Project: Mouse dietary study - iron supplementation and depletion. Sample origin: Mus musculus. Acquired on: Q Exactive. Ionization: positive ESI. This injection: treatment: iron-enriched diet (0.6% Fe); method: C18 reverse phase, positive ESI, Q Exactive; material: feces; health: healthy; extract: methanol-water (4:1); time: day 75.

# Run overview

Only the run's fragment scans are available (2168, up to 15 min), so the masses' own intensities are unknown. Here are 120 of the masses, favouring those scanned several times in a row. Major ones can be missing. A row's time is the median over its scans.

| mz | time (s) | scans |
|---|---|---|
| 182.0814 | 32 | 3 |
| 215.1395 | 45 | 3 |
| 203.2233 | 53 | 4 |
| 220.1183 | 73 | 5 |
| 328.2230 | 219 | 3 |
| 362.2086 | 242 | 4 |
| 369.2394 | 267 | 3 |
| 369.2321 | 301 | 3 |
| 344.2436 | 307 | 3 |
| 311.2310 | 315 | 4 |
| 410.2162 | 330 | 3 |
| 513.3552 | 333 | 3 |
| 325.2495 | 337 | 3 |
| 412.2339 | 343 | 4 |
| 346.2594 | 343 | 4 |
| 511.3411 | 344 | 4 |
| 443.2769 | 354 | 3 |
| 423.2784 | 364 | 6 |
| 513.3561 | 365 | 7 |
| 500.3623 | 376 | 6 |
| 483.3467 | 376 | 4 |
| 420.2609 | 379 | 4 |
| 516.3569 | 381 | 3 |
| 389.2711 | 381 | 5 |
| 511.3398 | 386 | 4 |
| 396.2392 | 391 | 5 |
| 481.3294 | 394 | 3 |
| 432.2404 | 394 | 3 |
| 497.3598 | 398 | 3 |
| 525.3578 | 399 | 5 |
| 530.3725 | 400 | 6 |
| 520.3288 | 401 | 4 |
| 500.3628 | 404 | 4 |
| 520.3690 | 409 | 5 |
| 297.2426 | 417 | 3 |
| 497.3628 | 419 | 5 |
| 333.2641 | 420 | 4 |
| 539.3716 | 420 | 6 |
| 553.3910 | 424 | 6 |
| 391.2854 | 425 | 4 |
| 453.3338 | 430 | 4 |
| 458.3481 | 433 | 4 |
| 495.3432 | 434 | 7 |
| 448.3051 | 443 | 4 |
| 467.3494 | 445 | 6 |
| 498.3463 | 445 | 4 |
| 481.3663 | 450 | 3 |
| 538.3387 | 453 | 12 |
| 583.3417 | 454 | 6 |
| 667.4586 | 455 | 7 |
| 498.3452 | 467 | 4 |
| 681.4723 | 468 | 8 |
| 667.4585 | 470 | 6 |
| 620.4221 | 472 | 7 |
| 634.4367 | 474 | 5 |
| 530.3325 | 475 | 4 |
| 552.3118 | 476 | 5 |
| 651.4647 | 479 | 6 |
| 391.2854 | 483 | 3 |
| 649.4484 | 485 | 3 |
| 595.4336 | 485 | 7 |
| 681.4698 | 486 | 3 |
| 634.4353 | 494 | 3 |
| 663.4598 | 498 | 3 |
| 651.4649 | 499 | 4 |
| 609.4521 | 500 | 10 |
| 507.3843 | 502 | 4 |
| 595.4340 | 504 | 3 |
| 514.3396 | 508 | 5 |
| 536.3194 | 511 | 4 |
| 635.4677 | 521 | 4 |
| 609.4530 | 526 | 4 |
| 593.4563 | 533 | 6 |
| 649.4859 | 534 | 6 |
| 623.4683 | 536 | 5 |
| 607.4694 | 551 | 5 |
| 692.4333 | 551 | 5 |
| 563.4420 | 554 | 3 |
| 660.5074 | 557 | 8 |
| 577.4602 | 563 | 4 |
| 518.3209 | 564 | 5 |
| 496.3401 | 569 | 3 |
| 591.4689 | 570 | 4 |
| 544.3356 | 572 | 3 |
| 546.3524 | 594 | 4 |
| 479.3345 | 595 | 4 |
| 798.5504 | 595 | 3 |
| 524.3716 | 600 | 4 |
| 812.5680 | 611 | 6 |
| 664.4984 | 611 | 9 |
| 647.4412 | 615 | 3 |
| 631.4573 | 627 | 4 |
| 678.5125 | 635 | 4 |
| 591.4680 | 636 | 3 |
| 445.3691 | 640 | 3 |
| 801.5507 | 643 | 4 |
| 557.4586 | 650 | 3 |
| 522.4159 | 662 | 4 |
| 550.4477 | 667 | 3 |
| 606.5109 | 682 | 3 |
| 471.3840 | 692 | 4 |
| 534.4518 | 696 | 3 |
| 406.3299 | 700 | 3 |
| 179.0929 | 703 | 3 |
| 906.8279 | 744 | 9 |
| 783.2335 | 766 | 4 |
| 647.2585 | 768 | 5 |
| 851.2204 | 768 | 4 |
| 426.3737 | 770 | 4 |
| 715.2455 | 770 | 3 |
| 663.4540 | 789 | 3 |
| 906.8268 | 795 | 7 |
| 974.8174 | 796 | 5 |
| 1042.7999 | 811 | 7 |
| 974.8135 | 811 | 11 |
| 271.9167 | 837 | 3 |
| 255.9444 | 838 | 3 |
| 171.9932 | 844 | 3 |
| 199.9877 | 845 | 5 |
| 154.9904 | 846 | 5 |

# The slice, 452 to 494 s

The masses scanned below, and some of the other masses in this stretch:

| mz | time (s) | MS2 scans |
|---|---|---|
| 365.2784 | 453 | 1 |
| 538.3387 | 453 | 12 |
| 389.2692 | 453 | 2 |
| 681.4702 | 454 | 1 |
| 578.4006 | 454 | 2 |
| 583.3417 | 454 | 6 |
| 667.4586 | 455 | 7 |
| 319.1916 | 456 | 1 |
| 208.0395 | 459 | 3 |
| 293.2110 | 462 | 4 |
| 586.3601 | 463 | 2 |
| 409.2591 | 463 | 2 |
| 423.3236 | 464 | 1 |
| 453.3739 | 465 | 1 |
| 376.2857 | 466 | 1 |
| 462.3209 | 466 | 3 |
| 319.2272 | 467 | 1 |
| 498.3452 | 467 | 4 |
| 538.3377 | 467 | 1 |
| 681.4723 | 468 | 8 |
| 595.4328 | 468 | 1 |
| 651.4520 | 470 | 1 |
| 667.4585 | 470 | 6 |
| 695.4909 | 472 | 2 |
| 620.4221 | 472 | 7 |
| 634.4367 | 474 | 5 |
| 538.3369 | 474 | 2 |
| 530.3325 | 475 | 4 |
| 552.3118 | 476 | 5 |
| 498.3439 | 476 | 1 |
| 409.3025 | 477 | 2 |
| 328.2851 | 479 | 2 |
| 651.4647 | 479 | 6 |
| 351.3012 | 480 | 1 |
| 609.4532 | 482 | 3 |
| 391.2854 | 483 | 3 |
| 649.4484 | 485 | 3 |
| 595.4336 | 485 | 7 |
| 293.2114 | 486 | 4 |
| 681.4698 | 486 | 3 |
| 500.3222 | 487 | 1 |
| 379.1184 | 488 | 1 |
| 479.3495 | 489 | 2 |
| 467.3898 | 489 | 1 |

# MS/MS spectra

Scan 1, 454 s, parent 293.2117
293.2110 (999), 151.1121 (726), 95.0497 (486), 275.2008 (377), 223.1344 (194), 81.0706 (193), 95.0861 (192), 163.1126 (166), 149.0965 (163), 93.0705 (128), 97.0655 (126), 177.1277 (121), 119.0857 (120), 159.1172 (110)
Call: Ion formula C18H29O3+; adduct and structure open. Estimated probability 1.00.
Peak assignments: 81.0706 C6H9+ | 93.0705 C7H9+ | 95.0497 C6H7O+ (C12H22O2 lost) | 95.0861 C7H11+ (C11H18O3 lost) | 97.0655 C6H9O+ (C12H20O2 lost) | 119.0857 C9H11+ (C9H18O3 lost) | 149.0965 C10H13O+ (C8H16O2 lost) | 151.1121 C10H15O+ (C8H14O2 lost) | 159.1172 C12H15+ (C6H14O3 lost) | 163.1126 C11H15O+ (C7H14O2 lost) | 177.1277 C12H17O+ (C6H12O2 lost) | 223.1344 C13H19O3+ (C5H10 lost) | 275.2008 C18H27O2+ (H2O lost) | 293.2110 C18H29O3+ precursor

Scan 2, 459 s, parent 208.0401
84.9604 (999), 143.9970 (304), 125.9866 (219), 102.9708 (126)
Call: Reads as calcium adduct ion (CaC7H10N3O2+). Estimated probability 0.80.

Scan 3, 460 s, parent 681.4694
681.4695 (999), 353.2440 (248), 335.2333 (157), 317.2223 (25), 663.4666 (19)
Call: Candidate ion formulas, none certain: C37H65N2O9+, score 0.46.

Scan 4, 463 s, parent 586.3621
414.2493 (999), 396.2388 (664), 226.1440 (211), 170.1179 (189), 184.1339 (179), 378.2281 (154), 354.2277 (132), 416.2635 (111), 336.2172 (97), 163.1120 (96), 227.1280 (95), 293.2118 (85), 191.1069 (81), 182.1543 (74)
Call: Unassigned.

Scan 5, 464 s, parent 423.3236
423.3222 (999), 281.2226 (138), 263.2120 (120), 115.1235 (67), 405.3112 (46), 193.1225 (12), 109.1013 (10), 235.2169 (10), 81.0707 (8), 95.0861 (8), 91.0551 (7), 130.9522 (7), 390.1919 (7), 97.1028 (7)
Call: Candidate ion formulas, none certain: C24H43N2O4+, score 0.80. The first would be C24H42N2O4 as [M+H]+. Under C24H43N2O4+: fragments: 405.3112 C24H41N2O3+, 281.2226 C16H29N2O2+, 263.2120 C16H27N2O+, 235.2169 C15H27N2+, 193.1225 C12H17O2+, 115.1235 C6H15N2+, 109.1013 C8H13+, 95.0861 C7H11+, 91.0551 C7H7+, 81.0707 C6H9+.

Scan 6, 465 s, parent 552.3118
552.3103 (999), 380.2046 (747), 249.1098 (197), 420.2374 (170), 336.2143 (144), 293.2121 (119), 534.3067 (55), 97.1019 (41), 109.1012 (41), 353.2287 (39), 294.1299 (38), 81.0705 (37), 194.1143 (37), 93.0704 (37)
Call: Small ions: 109.1012 C8H13+, 97.1019 C7H13+, 81.0705 C6H9+.

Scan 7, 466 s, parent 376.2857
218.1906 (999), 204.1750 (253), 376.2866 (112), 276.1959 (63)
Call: Tentative composition C23H38NO3+. Estimated probability 0.77.
Ranked candidates for C23H37NO3 [M+H]+: CCCc1ccc(NC(=O)CCCCCCCCCCCCC(=O)O)cc1 (in silico) (0.06) | COC(=O)CCC12C3CCCC4(O)C3CC3CN4C1C(C(C)C)CCC32C (0.05) | CCCCCCCCc1ccc(NC(=O)CCCCCCCC(=O)O)cc1 (in silico) (0.03) | none of these (0.86)
Peak assignments: 204.1750 C14H22N+ (C9H16O3 lost) | 218.1906 C15H24N+ (C8H14O3 lost) | 276.1959 C17H26NO2+ (C6H12O lost) | 376.2866 C23H38NO3+ precursor

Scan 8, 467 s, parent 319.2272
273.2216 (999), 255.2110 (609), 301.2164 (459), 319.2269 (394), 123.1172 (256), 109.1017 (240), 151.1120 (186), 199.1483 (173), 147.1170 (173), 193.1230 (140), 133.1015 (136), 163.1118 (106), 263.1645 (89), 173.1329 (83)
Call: Ion formula C20H31O3+; adduct and structure open. Estimated probability 1.00. Class: Prenol lipids.
Peak assignments: 109.1017 C8H13+ | 123.1172 C9H15+ (C11H16O3 lost) | 133.1015 C10H13+ (C10H18O3 lost) | 147.1170 C11H15+ (C9H16O3 lost) | 151.1120 C10H15O+ (C10H16O2 lost) | 163.1118 C11H15O+ (C9H16O2 lost) | 173.1329 C13H17+ (C7H14O3 lost) | 193.1230 C12H17O2+ (C8H14O lost) | 199.1483 C15H19+ (C5H12O3 lost) | 255.2110 C19H27+ (CH2O2 + H2O lost) | 263.1645 C16H23O3+ (C4H8 lost) | 273.2216 C19H29O+ (CH2O2 lost) | 301.2164 C20H29O2+ (H2O lost) | 319.2269 C20H31O3+ precursor

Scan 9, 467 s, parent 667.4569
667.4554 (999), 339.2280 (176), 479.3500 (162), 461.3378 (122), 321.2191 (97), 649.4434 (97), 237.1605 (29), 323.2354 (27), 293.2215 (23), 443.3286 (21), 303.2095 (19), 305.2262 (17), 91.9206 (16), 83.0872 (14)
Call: No confident match or formula.

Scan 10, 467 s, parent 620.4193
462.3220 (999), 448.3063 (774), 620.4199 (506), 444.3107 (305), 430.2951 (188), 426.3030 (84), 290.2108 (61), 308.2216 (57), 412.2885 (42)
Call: Candidate ion formulas, none certain: C35H58NO8+, score 0.09.

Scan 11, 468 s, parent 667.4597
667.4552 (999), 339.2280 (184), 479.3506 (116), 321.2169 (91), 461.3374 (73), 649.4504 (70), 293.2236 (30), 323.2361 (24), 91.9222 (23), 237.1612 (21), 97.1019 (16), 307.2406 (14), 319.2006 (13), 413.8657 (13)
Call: Losses from the precursor: H2O to 649.4504. Small ions: 97.1019 C7H13+.

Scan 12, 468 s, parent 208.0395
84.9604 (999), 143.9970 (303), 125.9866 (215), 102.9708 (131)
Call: Reads as calcium adduct ion (CaC7H10N3O2+). Estimated probability 0.80.

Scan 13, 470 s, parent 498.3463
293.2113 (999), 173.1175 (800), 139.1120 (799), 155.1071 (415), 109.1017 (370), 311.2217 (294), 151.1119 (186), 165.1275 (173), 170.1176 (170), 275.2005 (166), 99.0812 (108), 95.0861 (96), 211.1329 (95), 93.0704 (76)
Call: Tentative composition C27H48NO7+. Estimated probability 0.89.
Peak assignments: 93.0704 C7H9+ | 95.0861 C7H11+ | 99.0812 C6H11O+ | 109.1017 C8H13+ | 139.1120 C9H15O+ | 151.1119 C10H15O+ | 155.1071 C9H15O2+ | 165.1275 C11H17O+ | 170.1176 C9H16NO2+ | 173.1175 C9H17O3+ | 211.1329 C12H19O3+ | 275.2005 C18H27O2+ | 293.2113 C18H29O3+ | 311.2217 C18H31O4+ (C9H17NO3 lost)

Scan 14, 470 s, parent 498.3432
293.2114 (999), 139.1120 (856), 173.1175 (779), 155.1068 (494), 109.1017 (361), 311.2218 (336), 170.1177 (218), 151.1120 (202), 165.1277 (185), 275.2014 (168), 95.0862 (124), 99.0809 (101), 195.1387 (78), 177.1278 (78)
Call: Tentative composition C27H48NO7+. Estimated probability 0.89.
Peak assignments: 95.0862 C7H11+ | 99.0809 C6H11O+ | 109.1017 C8H13+ | 139.1120 C9H15O+ | 151.1120 C10H15O+ | 155.1068 C9H15O2+ | 165.1277 C11H17O+ | 170.1177 C9H16NO2+ | 173.1175 C9H17O3+ | 177.1278 C12H17O+ | 195.1387 C12H19O2+ | 275.2014 C18H27O2+ | 293.2114 C18H29O3+ | 311.2218 C18H31O4+ (C9H17NO3 lost)

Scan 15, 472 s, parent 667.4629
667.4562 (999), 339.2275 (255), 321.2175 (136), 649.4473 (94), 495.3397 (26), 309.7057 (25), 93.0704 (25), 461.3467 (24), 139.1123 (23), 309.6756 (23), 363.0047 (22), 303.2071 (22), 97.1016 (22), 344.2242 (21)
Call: Small ions: 139.1123 C9H15O+, 97.1016 C7H13+, 93.0704 C7H9+.

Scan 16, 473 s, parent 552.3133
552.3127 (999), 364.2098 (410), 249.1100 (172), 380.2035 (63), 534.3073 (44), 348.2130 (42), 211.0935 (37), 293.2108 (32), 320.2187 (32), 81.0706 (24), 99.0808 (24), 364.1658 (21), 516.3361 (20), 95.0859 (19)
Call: Small ions: 99.0808 C6H11O+, 81.0706 C6H9+.

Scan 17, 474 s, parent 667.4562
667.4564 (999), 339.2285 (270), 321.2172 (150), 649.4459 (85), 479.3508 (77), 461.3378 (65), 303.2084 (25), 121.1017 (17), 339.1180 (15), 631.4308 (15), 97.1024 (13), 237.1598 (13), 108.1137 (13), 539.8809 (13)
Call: Losses from the precursor: H2O to 649.4459. Small ions: 121.1017 C9H13+. Candidate ion formulas, none certain: C36H63N2O9+, score 0.17.

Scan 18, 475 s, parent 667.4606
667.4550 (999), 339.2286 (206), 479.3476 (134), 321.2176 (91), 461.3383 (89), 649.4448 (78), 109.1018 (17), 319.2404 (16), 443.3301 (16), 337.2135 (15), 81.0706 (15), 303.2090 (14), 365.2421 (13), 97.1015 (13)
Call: Small ions: 109.1018 C8H13+, 97.1015 C7H13+, 81.0706 C6H9+.

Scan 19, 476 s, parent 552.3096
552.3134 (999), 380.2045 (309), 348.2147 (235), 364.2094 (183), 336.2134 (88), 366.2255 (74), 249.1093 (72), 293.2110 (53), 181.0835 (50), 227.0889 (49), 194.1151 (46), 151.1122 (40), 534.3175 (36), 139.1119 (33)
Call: Unassigned.

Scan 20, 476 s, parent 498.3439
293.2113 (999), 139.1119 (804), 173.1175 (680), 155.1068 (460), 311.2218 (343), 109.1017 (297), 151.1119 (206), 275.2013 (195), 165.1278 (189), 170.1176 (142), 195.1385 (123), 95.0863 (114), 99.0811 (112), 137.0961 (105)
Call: Tentative composition C27H48NO7+. Estimated probability 0.89.
Peak assignments: 95.0863 C7H11+ | 99.0811 C6H11O+ | 109.1017 C8H13+ | 137.0961 C9H13O+ | 139.1119 C9H15O+ | 151.1119 C10H15O+ | 155.1068 C9H15O2+ | 165.1278 C11H17O+ | 170.1176 C9H16NO2+ | 173.1175 C9H17O3+ | 195.1385 C12H19O2+ | 275.2013 C18H27O2+ | 293.2113 C18H29O3+ | 311.2218 C18H31O4+ (C9H17NO3 lost)

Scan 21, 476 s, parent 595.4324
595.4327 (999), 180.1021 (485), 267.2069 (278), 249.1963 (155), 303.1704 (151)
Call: Candidate ion formulas, none certain: C33H59N2O7+, score 0.86. The first would be C33H58N2O7 as [M+H]+. Under C33H59N2O7+: peaks explained: 303.1704 C17H23N2O3+, 267.2069 C15H27N2O2+, 249.1963 C15H25N2O+, 180.1021 C10H14NO2+.

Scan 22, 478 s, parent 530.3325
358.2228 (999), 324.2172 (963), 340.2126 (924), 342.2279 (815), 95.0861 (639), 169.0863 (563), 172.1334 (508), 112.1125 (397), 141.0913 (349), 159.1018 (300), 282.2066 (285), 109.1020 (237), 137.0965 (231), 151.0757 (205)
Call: Candidate ion formulas, none certain: C27H48NO9+, score 0.79. Under C27H48NO9+: fragment formulas: 358.2228 C18H32NO6+, 342.2279 C18H32NO5+, 340.2126 C18H30NO5+, 324.2172 C18H30NO4+, 282.2066 C16H28NO3+, 172.1334 C9H18NO2+, 169.0863 C9H13O3+, 159.1018 C8H15O3+, 151.0757 C9H11O2+, 141.0913 C8H13O2+, 137.0965 C9H13O+, 109.1020 C8H13+, 95.0861 C7H11+.

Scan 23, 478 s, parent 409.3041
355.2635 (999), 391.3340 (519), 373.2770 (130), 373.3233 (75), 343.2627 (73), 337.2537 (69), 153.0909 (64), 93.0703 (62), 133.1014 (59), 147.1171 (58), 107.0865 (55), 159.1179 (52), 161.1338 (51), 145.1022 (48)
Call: Small ions: 161.1338 C12H17+, 159.1179 C12H15+, 147.1171 C11H15+, 133.1014 C10H13+, 107.0865 C8H11+, 93.0703 C7H9+.

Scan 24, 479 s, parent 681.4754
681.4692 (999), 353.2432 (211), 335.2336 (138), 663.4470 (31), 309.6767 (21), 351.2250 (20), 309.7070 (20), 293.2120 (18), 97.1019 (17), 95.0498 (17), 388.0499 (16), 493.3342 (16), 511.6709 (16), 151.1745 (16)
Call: Small ions: 97.1019 C7H13+, 95.0498 C6H7O+.

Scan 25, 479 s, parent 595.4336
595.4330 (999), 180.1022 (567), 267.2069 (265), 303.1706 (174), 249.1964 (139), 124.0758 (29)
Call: Candidate ion formulas, none certain: C33H59N2O7+, score 0.66. The first would be C33H58N2O7 as [M+H]+. Under C33H59N2O7+: assigned product ions: 303.1706 C17H23N2O3+, 267.2069 C15H27N2O2+, 249.1964 C15H25N2O+, 180.1022 C10H14NO2+, 124.0758 C7H10NO+.

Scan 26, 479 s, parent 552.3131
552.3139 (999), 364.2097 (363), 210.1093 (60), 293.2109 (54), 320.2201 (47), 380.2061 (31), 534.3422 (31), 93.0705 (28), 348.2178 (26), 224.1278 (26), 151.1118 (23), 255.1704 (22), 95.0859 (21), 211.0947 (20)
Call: Small ions: 95.0859 C7H11+, 93.0705 C7H9+.

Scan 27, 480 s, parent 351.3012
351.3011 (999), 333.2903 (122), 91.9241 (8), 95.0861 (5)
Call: Ion formula C21H39N2O2+; adduct and structure open. Estimated probability 0.91.
Ranked candidates for C21H38N2O2 [M+H]+: 1-(1-hydroxy-4,5-dihydroimidazol-2-yl)octadec-9-en-1-one, CCCCCCCCC=CCCCCCCCC(=O)C1=NCCN1O (0.06) | 2-heptadecyl-1H-imidazole-5-carboxylic acid, CCCCCCCCCCCCCCCCCc1ncc(C(=O)O)[nH]1 (0.04) | none of these (0.90)
Peak assignments: 95.0861 C7H11+ | 333.2903 C21H37N2O+ (H2O lost) | 351.3011 C21H39N2O2+ precursor

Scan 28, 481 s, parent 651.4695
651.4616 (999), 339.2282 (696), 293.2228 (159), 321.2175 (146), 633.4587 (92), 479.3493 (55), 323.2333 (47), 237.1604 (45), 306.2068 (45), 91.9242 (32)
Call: Losses from the precursor: H2O to 633.4587. Candidate ion formulas, none certain: C35H63N4O7+, score 0.26.

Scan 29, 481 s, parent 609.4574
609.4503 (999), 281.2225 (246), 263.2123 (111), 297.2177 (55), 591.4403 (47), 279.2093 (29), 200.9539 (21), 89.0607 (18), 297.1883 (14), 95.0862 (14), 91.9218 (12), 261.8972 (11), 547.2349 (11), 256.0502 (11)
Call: Small ions: 95.0862 C7H11+, 89.0607 C4H9O2+.

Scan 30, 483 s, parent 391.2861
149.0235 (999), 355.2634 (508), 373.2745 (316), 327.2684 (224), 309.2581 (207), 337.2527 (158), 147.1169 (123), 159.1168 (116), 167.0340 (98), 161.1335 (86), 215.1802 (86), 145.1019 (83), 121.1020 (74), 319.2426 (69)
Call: Likely 12-Ketolithocholic acid, CC(CCC(=O)O)C1CCC2C3CCC4CC(O)CCC4(C)C3CC(=O)C12C or a close isomer (C24H38O4, [M+H]+). Estimated probability 0.77. Class: Steroids and steroid derivatives.
Ranked candidates for C24H38O4 [M+H]+: 12-Ketolithocholic acid, CC(CCC(=O)O)C1CCC2C3CCC4CC(O)CCC4(C)C3CC(=O)C12C (0.29) | 3beta-Hydroxy-11-oxo-5beta-cholan-24-oic Acid, CC(CCC(=O)O)C1CCC2C3CCC4CC(O)CCC4(C)C3C(=O)CC12C (0.12) | 3alpha,7beta-Dihydroxy-5beta-chol-22-en-24-oic Acid, CC(C=CC(=O)O)C1CCC2C3C(O)CC4CC(O)CCC4(C)C3CCC12C (0.06) | 7beta-Hydroxy-12-oxo-5beta-cholan-24-oic Acid, CC(CCC(=O)O)C1CCC2C3C(O)CC4CCCCC4(C)C3CC(=O)C12C (0.05) | none of these (0.48)
Peak assignments: 121.1020 C9H13+ | 145.1019 C11H13+ | 147.1169 C11H15+ | 149.0235 C8H5O3+ | 159.1168 C12H15+ | 161.1335 C12H17+ | 167.0340 C8H7O4+ | 215.1802 C16H23+ (C8H16O4 lost) | 309.2581 C23H33+ | 319.2426 C24H31+ | 327.2684 C23H35O+ (CH2O2 + H2O lost) | 337.2527 C24H33O+ (3 H2O lost) | 355.2634 C24H35O2+ (2 H2O lost) | 373.2745 C24H37O3+ (H2O lost)

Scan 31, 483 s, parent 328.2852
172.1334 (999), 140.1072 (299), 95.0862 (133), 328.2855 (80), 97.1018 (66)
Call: Ion formula C19H38NO3+; adduct and structure open. Estimated probability 1.00.
Peak assignments: 95.0862 C7H11+ | 97.1018 C7H13+ | 140.1072 C8H14NO+ (C11H24O2 lost) | 172.1334 C9H18NO2+ (C10H20O lost) | 328.2855 C19H38NO3+ precursor

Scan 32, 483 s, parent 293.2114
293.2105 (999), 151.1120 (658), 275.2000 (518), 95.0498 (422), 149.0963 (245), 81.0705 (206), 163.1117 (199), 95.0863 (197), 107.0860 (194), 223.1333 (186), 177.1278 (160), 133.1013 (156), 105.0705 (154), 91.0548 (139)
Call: Small ions: 133.1013 C10H13+, 107.0860 C8H11+, 105.0705 C8H9+, 95.0863 C7H11+, 95.0498 C6H7O+, 91.0548 C7H7+, 81.0705 C6H9+. Possible markers: 91.0548 (benzyl or tropylium).

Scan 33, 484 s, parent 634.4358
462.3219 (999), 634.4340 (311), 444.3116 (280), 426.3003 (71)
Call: Candidate ion formulas, none certain: C33H64NO8S+, score 0.19.

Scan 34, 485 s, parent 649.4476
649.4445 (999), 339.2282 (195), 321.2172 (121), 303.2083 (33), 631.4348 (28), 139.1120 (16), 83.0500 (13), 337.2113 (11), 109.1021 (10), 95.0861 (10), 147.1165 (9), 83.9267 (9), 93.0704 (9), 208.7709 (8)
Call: Small ions: 109.1021 C8H13+, 95.0861 C7H11+, 83.0500 C5H7O+.

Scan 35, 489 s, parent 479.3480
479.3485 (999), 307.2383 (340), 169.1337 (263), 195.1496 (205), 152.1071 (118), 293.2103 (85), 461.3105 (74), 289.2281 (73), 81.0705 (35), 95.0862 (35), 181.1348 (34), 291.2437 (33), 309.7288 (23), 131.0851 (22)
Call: Candidate ion formulas, none certain: C27H47N2O5+, score 0.58. Under C27H47N2O5+: peaks explained: 307.2383 C18H31N2O2+, 291.2437 C18H31N2O+, 289.2281 C18H29N2O+, 195.1496 C11H19N2O+, 181.1348 C10H17N2O+, 169.1337 C9H17N2O+, 152.1071 C9H14NO+, 131.0851 C10H11+, 95.0862 C7H11+, 81.0705 C6H9+.

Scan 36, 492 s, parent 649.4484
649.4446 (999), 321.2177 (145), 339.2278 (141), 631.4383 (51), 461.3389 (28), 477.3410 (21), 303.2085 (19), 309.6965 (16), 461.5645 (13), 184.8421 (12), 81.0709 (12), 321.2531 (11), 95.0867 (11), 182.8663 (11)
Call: Losses from the precursor: H2O to 631.4383. Small ions: 95.0867 C7H11+, 81.0709 C6H9+.

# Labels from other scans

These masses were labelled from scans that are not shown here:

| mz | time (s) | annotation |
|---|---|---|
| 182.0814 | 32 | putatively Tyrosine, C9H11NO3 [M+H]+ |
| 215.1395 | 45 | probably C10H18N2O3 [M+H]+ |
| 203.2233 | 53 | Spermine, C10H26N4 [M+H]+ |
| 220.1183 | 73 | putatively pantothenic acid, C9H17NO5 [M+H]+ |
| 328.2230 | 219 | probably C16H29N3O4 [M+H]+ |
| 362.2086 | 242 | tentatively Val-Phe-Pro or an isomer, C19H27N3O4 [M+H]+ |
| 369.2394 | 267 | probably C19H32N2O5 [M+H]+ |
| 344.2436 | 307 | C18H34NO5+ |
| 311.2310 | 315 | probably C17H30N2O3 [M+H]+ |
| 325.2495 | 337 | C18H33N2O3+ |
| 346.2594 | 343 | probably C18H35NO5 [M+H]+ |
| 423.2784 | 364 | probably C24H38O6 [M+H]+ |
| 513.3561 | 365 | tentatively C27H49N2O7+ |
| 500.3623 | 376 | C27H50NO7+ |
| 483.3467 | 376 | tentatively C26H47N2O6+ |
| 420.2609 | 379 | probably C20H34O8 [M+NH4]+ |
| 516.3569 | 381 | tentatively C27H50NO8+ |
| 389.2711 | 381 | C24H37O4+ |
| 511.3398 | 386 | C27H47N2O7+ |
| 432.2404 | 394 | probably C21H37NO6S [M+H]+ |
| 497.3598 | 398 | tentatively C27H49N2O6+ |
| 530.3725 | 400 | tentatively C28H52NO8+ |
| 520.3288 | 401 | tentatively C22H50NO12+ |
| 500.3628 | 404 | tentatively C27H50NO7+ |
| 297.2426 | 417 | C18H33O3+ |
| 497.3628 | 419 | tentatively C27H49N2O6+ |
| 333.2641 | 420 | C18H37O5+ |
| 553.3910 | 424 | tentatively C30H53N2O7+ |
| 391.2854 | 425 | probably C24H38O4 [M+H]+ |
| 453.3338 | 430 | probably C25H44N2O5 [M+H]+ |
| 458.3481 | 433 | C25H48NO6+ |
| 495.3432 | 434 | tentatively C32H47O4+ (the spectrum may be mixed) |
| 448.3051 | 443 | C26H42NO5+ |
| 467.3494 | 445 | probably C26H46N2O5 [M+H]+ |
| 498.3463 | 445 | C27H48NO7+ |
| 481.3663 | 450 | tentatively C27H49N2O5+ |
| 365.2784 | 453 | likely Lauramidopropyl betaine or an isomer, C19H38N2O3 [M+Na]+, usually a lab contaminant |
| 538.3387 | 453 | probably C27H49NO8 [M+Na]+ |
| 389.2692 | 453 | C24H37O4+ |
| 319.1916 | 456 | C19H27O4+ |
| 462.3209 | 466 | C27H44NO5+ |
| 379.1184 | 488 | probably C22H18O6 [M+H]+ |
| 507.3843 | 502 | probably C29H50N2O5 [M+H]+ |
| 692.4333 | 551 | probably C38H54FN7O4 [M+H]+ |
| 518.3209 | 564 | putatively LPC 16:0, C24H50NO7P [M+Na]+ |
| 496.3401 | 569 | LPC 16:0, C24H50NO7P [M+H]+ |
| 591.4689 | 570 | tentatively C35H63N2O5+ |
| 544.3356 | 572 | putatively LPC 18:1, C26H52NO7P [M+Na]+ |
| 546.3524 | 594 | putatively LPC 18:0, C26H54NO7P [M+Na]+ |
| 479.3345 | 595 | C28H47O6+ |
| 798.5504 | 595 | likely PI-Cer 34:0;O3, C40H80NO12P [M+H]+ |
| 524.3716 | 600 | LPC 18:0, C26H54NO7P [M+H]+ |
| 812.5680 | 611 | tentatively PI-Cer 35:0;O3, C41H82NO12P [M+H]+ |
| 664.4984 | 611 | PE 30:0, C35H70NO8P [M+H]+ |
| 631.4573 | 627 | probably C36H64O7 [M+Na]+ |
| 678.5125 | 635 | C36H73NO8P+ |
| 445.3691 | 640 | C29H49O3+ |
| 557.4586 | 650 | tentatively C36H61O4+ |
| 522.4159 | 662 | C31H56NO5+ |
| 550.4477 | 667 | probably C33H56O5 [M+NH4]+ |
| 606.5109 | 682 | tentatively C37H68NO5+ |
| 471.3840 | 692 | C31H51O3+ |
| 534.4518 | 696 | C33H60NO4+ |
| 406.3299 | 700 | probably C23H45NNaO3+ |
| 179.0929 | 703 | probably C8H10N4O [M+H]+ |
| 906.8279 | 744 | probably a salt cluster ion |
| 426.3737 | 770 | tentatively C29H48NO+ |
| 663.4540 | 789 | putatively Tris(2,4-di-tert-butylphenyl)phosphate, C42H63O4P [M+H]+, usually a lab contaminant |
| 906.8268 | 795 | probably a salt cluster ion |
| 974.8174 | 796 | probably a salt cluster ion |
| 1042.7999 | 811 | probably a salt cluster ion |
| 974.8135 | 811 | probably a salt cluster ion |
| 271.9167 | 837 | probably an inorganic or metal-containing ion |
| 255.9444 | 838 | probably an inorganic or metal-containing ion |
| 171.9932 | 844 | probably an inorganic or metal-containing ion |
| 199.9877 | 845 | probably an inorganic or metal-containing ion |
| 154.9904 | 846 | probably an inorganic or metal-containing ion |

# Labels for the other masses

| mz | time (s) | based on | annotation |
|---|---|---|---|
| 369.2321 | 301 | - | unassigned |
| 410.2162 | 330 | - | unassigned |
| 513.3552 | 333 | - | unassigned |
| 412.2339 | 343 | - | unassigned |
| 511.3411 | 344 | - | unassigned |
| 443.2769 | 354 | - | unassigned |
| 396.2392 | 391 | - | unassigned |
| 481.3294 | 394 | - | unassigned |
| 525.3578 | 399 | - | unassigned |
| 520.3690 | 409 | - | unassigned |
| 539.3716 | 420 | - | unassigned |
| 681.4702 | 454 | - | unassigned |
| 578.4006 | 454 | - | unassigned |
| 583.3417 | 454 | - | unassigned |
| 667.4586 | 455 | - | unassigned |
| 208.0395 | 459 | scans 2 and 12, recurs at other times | probably a calcium adduct ion (perhaps background, or a peak's tail) |
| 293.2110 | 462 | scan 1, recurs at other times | C18H29O3+ (perhaps background, or a peak's tail) |
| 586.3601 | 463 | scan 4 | unassigned |
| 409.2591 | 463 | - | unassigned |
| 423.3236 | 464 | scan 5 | unassigned |
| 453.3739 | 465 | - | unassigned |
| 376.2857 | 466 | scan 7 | tentatively C23H38NO3+ |
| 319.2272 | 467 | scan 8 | C20H31O3+ |
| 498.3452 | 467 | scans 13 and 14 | tentatively C27H48NO7+ |
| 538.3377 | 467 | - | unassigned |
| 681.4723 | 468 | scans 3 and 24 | unassigned |
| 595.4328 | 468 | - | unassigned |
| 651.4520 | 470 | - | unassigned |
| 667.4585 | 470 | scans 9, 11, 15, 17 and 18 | unassigned |
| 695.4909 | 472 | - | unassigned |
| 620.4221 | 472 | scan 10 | unassigned |
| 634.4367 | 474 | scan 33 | unassigned |
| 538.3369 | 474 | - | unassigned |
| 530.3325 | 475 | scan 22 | unassigned |
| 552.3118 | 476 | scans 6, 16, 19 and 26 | unassigned |
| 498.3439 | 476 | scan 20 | tentatively C27H48NO7+ |
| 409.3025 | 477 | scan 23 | unassigned |
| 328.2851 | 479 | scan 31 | C19H38NO3+ |
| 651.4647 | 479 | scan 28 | unassigned |
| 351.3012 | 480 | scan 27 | C21H39N2O2+ |
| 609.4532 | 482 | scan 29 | unassigned |
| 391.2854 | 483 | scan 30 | likely 12-Ketolithocholic acid or an isomer, C24H38O4 [M+H]+ |
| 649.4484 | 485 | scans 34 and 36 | unassigned |
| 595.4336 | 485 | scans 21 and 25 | unassigned |
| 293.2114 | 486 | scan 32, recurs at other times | unassigned (perhaps background, or a peak's tail) |
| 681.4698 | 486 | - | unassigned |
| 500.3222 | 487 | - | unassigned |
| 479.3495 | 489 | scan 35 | unassigned |
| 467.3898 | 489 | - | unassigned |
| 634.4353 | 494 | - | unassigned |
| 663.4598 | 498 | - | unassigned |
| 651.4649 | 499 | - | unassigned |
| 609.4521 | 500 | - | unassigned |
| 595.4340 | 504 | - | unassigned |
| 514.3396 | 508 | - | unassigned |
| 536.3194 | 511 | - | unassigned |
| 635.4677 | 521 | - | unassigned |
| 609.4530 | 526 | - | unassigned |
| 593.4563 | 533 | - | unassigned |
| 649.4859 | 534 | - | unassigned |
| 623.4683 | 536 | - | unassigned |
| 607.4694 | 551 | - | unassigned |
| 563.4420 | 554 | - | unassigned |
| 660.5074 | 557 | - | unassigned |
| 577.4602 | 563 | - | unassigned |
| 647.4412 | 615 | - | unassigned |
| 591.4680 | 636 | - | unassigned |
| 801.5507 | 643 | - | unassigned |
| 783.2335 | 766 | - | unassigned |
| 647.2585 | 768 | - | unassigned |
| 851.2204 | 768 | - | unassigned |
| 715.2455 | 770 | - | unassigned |